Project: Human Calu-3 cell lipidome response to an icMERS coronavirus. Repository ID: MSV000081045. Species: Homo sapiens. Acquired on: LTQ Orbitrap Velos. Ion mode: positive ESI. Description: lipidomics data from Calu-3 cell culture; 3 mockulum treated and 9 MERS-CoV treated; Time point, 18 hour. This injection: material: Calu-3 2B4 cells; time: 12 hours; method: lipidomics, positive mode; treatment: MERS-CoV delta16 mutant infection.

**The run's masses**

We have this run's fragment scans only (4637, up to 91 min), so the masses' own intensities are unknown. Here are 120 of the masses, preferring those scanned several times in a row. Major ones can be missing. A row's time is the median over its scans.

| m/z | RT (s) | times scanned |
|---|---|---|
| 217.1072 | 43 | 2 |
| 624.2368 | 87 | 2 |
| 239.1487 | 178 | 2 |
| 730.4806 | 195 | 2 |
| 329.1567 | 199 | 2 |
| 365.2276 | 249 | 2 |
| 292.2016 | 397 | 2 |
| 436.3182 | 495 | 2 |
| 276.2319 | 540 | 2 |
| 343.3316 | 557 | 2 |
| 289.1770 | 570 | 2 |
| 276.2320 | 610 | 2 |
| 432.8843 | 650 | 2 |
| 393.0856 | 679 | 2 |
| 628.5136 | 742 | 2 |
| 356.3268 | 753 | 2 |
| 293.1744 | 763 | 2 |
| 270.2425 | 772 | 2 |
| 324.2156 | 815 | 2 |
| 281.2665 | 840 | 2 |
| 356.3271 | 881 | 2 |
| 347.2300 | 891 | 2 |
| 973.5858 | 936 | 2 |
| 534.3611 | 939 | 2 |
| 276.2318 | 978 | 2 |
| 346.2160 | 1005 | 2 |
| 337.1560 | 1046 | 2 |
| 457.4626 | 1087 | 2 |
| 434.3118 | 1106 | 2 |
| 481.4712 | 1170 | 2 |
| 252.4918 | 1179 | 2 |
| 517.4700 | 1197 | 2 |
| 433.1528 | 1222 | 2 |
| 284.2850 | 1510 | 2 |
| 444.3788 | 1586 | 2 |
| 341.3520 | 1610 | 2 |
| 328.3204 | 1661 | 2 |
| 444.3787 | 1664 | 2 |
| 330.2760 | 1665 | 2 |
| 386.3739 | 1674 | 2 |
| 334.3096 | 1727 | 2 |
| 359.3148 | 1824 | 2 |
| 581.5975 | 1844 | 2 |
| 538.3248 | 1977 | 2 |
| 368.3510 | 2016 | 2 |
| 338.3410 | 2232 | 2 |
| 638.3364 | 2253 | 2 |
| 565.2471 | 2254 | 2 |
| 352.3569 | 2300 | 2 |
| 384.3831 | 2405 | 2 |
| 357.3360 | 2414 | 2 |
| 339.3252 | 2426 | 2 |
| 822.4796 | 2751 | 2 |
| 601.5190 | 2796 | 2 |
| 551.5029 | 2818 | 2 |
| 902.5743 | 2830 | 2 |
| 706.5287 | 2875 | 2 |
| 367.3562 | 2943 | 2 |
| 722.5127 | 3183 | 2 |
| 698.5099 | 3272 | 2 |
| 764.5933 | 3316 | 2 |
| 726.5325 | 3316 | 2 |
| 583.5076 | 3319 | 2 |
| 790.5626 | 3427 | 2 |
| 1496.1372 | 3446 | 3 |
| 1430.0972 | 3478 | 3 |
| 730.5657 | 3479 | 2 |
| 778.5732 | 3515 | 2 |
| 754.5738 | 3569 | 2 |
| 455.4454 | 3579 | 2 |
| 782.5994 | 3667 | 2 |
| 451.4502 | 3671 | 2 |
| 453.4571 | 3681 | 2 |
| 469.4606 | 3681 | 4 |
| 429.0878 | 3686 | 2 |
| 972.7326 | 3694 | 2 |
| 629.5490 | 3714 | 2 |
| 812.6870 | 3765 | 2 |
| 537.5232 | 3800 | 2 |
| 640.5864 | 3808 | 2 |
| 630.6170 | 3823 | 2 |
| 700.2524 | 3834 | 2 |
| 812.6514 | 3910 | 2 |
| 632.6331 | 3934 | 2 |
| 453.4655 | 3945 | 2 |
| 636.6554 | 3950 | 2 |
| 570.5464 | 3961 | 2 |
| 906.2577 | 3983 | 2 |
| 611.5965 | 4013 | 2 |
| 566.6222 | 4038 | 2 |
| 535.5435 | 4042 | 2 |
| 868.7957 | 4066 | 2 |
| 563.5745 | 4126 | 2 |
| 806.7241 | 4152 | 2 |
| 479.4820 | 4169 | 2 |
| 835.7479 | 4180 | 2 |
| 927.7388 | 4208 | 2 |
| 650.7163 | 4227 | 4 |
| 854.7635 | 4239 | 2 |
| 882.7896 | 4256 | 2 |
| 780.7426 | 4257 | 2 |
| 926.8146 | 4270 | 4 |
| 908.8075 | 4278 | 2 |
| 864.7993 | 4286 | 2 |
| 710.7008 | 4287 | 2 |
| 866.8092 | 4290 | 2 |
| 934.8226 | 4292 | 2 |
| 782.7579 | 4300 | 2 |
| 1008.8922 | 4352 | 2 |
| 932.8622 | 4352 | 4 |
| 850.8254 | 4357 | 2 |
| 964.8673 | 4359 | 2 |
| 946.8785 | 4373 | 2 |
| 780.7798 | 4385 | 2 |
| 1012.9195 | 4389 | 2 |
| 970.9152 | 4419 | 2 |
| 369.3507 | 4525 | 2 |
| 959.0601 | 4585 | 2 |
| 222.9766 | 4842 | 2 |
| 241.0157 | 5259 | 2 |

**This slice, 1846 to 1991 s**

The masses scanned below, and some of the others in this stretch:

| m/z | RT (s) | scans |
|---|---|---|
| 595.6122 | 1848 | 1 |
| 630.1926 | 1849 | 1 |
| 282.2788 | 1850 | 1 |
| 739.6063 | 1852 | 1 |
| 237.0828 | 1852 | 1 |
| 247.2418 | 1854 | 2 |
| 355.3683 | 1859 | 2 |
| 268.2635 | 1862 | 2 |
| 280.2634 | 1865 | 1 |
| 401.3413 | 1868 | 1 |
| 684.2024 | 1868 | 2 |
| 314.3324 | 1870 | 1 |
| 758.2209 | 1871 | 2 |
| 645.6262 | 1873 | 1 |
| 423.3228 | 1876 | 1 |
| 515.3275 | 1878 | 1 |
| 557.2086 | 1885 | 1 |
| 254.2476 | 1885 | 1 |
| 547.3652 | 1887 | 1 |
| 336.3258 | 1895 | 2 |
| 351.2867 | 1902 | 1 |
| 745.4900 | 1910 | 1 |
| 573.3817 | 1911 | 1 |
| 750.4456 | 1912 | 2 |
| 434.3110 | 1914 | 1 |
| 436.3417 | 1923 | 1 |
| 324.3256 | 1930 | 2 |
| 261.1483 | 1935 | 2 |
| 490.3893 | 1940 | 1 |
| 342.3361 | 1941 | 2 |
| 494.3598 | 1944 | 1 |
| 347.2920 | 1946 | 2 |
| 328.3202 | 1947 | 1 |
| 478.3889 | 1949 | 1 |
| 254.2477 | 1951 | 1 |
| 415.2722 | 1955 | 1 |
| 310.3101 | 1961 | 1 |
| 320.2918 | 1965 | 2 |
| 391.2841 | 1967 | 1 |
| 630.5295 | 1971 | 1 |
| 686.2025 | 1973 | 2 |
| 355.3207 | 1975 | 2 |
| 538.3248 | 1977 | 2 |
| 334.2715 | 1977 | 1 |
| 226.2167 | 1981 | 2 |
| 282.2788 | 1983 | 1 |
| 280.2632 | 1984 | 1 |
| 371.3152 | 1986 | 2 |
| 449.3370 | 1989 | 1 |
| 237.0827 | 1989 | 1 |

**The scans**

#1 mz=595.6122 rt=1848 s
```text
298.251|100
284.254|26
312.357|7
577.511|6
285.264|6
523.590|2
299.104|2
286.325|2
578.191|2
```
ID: Composition C38H79N2O2+; not identified further. A better scan would help confirm this.

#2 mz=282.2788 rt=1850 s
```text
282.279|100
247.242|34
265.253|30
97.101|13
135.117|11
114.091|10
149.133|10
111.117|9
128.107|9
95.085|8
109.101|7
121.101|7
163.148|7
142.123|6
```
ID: [M+H]+ of FA 18:1 amide, C18H35NO; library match, given at the level the spectrum supports.
Peaks: 282.279 C18H36NO+ (precursor); 265.253 C18H33O+ loss of NH3; 247.242 C18H31+ loss of H2O + NH3; 149.133 C11H17+; 142.123 C8H16NO+ loss of C10H20; 135.117 C10H15+; 128.107 C7H14NO+ loss of C11H22; 121.101 C9H13+; 114.091 C6H12NO+ loss of C12H24; 111.117 C8H15+ loss of C10H21NO; 109.101 C8H13+ loss of C10H23NO; 97.101 C7H13+ loss of C11H23NO; 95.085 C7H11+ loss of C11H25NO

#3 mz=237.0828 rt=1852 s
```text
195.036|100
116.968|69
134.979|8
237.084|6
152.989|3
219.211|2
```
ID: Likely inorganic or metal-containing ion. Estimated probability 0.93.

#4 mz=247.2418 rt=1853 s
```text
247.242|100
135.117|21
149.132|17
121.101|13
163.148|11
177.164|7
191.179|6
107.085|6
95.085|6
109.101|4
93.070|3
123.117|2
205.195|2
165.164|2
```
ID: Composition C18H31+; not identified further. Estimated probability 1.00.
Peaks: 247.242 C18H31+ (precursor); 205.195 C15H25+ loss of C3H6; 191.179 C14H23+ loss of C4H8; 177.164 C13H21+ loss of C5H10; 165.164 C12H21+ loss of C6H10; 163.148 C12H19+ loss of C6H12; 149.132 C11H17+ loss of C7H14; 135.117 C10H15+ loss of C8H16; 123.117 C9H15+ loss of C9H16; 121.101 C9H13+ loss of C9H18; 109.101 C8H13+ loss of C10H18; 107.085 C8H11+ loss of C10H20; 95.085 C7H11+ loss of C11H20; 93.070 C7H9+ loss of C11H22

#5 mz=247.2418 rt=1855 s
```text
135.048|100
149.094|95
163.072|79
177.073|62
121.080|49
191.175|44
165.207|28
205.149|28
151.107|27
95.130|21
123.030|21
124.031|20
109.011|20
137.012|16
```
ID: Composition C18H31+; not identified further. A better scan would help confirm this. Much of the strong signal is not assigned to this ion.

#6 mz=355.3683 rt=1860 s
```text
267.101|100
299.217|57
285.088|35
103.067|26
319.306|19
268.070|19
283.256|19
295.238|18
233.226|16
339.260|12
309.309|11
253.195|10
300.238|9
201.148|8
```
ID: Likely siloxane background ion. A better scan would help confirm this. Estimated probability 0.93.

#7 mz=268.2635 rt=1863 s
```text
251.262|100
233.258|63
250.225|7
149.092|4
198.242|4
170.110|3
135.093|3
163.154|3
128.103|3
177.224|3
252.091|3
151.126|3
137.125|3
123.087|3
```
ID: Composition C17H34NO+; not identified further. A better scan would help confirm this.

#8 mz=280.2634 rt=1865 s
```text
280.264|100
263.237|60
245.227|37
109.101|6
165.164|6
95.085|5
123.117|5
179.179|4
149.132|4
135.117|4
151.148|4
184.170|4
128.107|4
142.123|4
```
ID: Composition C18H34NO+; not identified further. Estimated probability 1.00.
Peaks: 280.264 C18H34NO+ (precursor); 263.237 C18H31O+ loss of NH3; 245.227 C18H29+ loss of H2O + NH3; 184.170 C11H22NO+ loss of C7H12; 179.179 C13H23+ loss of C5H11NO; 165.164 C12H21+ loss of C6H13NO; 151.148 C11H19+ loss of C7H15NO; 149.132 C11H17+ loss of C7H17NO; 142.123 C8H16NO+ loss of C10H18; 135.117 C10H15+ loss of C8H19NO; 128.107 C7H14NO+ loss of C11H20; 123.117 C9H15+ loss of C9H19NO; 109.101 C8H13+ loss of C10H21NO; 95.085 C7H11+ loss of C11H23NO

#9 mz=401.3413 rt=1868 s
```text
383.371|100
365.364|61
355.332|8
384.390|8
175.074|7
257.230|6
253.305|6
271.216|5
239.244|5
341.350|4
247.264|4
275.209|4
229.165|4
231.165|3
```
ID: Ion formula probably C27H45O2+. A better scan would help confirm this. Much of the strong signal is not assigned to this ion.

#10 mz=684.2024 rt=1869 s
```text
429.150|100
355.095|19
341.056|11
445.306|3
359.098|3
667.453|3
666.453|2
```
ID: Likely siloxane background ion. A better scan would help confirm this. Estimated probability 0.93.

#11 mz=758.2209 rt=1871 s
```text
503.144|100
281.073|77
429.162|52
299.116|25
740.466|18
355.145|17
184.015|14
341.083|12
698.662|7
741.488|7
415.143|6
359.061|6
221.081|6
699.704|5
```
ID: Likely siloxane background ion. A better scan would help confirm this. Estimated probability 0.93.

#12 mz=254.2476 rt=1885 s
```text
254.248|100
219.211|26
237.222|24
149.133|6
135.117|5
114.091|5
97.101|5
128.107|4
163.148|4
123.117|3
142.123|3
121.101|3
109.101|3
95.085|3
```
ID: Ion C16H32NO+, likely [M+H]+ of C16H31NO; structure open. Estimated probability 0.91. Class: Fatty Acyls.
Peaks: 254.248 C16H32NO+ (precursor); 237.222 C16H29O+ loss of NH3; 219.211 C16H27+ loss of H2O + NH3; 142.123 C8H16NO+ loss of C8H16; 135.117 C10H15+; 128.107 C7H14NO+ loss of C9H18; 123.117 C9H15+ loss of C7H17NO; 121.101 C9H13+; 114.091 C6H12NO+ loss of C10H20; 109.101 C8H13+ loss of C8H19NO; 97.101 C7H13+ loss of C9H19NO; 95.085 C7H11+ loss of C9H21NO

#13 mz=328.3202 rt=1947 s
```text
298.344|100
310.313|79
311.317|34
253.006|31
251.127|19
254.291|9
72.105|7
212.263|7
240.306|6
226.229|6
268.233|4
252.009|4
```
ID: Ion formula probably C20H42NO2+.

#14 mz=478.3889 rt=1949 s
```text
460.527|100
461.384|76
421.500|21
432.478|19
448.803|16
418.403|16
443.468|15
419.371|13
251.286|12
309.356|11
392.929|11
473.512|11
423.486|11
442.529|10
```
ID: Ion formula probably C29H52NO4+. Much of the strong signal is not assigned to this ion.

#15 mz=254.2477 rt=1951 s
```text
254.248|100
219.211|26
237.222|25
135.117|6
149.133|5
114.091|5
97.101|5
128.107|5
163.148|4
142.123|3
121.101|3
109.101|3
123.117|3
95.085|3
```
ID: Ion C16H32NO+, likely [M+H]+ of C16H31NO; structure open. Estimated probability 0.91. Class: Fatty Acyls.
Peaks: 254.248 C16H32NO+ (precursor); 237.222 C16H29O+ loss of NH3; 219.211 C16H27+ loss of H2O + NH3; 142.123 C8H16NO+ loss of C8H16; 135.117 C10H15+; 128.107 C7H14NO+ loss of C9H18; 123.117 C9H15+ loss of C7H17NO; 121.101 C9H13+; 114.091 C6H12NO+ loss of C10H20; 109.101 C8H13+ loss of C8H19NO; 97.101 C7H13+ loss of C9H19NO; 95.085 C7H11+ loss of C9H21NO

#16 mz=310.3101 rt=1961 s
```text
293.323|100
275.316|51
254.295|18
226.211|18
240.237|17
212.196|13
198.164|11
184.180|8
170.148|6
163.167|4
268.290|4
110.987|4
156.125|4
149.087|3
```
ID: Ion formula probably C20H40NO+. A better scan would help confirm this. Much of the strong signal is not assigned to this ion.

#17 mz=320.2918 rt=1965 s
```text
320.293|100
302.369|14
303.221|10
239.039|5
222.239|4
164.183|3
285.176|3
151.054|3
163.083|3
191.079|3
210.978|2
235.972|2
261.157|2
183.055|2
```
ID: Ion formula probably C19H39NNaO+. Another ion of the same compound would help confirm this.

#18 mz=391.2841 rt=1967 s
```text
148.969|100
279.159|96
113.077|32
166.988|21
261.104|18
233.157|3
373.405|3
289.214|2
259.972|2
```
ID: Ion formula probably C24H39O4+. Another ion of the same compound would help confirm this. Much of the strong signal is not assigned to this ion.

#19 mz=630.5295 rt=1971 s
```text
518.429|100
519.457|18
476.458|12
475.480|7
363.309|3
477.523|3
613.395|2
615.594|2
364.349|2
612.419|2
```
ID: Likely inorganic or metal-containing ion. A better scan would help confirm this. Estimated probability 0.78.

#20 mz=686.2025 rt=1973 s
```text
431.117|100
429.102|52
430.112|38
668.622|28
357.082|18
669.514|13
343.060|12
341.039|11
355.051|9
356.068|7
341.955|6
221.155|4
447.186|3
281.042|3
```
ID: Likely siloxane background ion. A better scan would help confirm this. Estimated probability 0.93.

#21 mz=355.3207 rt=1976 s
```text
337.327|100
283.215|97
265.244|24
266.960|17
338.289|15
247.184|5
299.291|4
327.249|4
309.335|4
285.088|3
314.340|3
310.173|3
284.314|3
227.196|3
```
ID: Composition C22H43O3+; not identified further. A better scan would help confirm this. Much of the strong signal is not assigned to this ion.

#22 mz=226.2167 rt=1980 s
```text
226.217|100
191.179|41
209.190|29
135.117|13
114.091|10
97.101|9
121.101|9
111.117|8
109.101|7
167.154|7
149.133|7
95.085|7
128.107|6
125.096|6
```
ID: Composition C14H28NO+; not identified further. Estimated probability 0.92.
Peaks: 226.217 C14H28NO+ (precursor); 209.190 C14H25O+ loss of NH3; 191.179 C14H23+ loss of H2O + NH3; 149.133 C11H17+; 128.107 C7H14NO+ loss of C7H14; 125.096 C8H13O+ loss of C6H15N; 121.101 C9H13+; 114.091 C6H12NO+ loss of C8H16; 111.117 C8H15+ loss of C6H13NO; 109.101 C8H13+ loss of C6H15NO; 97.101 C7H13+ loss of C7H15NO; 95.085 C7H11+ loss of C7H17NO

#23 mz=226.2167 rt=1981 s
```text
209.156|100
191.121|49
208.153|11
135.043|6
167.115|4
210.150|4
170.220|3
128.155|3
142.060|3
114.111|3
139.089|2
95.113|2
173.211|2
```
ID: Composition C14H28NO+; not identified further. A better scan would help confirm this. Much of the strong signal is not assigned to this ion.

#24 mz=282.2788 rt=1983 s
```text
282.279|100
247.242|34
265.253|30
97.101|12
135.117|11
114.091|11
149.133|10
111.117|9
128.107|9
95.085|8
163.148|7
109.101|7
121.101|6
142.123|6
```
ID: Tentatively the lipid FA 18:1 amide (C18H35NO, [M+H]+). Estimated probability 0.61.
Peaks: 282.279 C18H36NO+ (precursor); 265.253 C18H33O+ loss of NH3; 247.242 C18H31+ loss of H2O + NH3; 149.133 C11H17+; 142.123 C8H16NO+ loss of C10H20; 135.117 C10H15+; 128.107 C7H14NO+ loss of C11H22; 121.101 C9H13+; 114.091 C6H12NO+ loss of C12H24; 111.117 C8H15+ loss of C10H21NO; 109.101 C8H13+ loss of C10H23NO; 97.101 C7H13+ loss of C11H23NO; 95.085 C7H11+ loss of C11H25NO

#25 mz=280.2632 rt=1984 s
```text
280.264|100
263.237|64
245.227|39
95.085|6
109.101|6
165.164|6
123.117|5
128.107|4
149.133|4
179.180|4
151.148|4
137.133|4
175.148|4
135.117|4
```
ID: Composition C18H34NO+; not identified further. Estimated probability 1.00.
Peaks: 280.264 C18H34NO+ (precursor); 263.237 C18H31O+ loss of NH3; 245.227 C18H29+ loss of H2O + NH3; 179.180 C13H23+ loss of C5H11NO; 165.164 C12H21+ loss of C6H13NO; 151.148 C11H19+ loss of C7H15NO; 149.133 C11H17+ loss of C7H17NO; 137.133 C10H17+ loss of C8H17NO; 135.117 C10H15+ loss of C8H19NO; 128.107 C7H14NO+ loss of C11H20; 123.117 C9H15+ loss of C9H19NO; 109.101 C8H13+ loss of C10H21NO; 95.085 C7H11+ loss of C11H23NO

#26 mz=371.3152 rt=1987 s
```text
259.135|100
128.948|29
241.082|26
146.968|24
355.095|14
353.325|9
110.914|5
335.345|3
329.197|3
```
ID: Composition C22H43O4+; not identified further. A better scan would help confirm this. Much of the strong signal is not assigned to this ion.

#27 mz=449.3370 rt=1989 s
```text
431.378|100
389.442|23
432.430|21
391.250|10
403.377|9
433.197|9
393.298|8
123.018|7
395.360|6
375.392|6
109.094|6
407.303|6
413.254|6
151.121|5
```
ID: Ion formula probably C26H45N2O4+. A better scan would help confirm this. Much of the strong signal is not assigned to this ion.

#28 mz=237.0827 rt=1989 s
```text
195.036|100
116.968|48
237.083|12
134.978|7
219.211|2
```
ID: Likely inorganic or metal-containing ion. Estimated probability 0.93.

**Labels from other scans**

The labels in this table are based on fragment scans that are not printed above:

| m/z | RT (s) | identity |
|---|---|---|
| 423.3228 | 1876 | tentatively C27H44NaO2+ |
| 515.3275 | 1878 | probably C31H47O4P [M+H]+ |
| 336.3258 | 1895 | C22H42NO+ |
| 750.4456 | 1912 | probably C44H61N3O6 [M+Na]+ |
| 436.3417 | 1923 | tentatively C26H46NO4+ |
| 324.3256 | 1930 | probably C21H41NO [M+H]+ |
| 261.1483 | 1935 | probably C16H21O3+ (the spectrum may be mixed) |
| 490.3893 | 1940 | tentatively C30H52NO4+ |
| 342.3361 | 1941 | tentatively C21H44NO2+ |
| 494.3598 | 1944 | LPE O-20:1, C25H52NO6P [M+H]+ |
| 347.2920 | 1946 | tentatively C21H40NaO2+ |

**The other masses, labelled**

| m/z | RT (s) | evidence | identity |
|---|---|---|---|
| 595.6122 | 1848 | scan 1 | probably C38H79N2O2+ |
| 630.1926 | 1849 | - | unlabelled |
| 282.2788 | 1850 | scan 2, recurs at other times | putatively FA 18:1 amide, C18H35NO [M+H]+, usually a lab contaminant (perhaps background, or a peak's tail) |
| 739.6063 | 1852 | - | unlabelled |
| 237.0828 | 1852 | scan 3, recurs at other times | probably an inorganic or metal-containing ion (perhaps background, or a peak's tail) |
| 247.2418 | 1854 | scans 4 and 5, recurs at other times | C18H31+ (perhaps background, or a peak's tail) |
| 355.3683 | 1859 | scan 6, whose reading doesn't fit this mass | unlabelled |
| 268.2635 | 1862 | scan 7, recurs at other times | probably C17H34NO+ (perhaps background, or a peak's tail) |
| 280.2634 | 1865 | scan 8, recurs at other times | C18H34NO+ (perhaps background, or a peak's tail) |
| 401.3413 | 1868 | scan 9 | tentatively C27H45O2+ (the spectrum may be mixed) |
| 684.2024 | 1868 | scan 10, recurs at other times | probably a siloxane background ion (perhaps background, or a peak's tail) |
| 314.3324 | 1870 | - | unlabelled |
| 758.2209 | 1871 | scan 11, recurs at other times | probably a siloxane background ion (perhaps background, or a peak's tail) |
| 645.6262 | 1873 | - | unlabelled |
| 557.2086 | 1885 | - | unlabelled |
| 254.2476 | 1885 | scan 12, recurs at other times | probably C16H31NO [M+H]+ (perhaps background, or a peak's tail) |
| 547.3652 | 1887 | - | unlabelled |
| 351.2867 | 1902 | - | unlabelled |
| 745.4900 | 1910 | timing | probably [M+NH4]+ of the molecule that gives 750.4456 (C44H61N3O6) |
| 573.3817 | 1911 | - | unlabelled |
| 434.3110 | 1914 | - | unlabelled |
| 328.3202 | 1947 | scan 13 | tentatively C20H42NO2+ |
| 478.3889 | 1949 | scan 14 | tentatively C29H52NO4+ (the spectrum may be mixed) |
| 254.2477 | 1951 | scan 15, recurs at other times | probably C16H31NO [M+H]+ (perhaps background, or a peak's tail) |
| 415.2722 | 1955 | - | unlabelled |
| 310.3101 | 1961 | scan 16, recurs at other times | tentatively C20H40NO+ (the spectrum may be mixed) (perhaps background, or a peak's tail) |
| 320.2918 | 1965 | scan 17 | tentatively C19H39NNaO+ |
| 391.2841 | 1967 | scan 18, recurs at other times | tentatively C24H39O4+ (the spectrum may be mixed) (perhaps background, or a peak's tail) |
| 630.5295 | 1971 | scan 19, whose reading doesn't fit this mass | unlabelled |
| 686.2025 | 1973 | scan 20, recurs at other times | probably a siloxane background ion (perhaps background, or a peak's tail) |
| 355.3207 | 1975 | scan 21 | probably C22H43O3+ (the spectrum may be mixed) |
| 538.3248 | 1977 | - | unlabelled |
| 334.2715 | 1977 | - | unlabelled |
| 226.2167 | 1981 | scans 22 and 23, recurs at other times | C14H28NO+ (perhaps background, or a peak's tail) |
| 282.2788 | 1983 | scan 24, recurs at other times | tentatively FA 18:1 amide, C18H35NO [M+H]+, usually a lab contaminant (perhaps background, or a peak's tail) |
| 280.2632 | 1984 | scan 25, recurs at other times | C18H34NO+ (perhaps background, or a peak's tail) |
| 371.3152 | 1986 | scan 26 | probably C22H43O4+ (the spectrum may be mixed) |
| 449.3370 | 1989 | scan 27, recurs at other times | tentatively C26H45N2O4+ (the spectrum may be mixed) (perhaps background, or a peak's tail) |
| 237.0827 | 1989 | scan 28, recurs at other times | probably an inorganic or metal-containing ion (perhaps background, or a peak's tail) |

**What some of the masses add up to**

- At 1912 s, 2 masses probably come from one molecule, C44H61N3O6: 750.4456 [M+Na]+ and 745.4900 [M+NH4]+.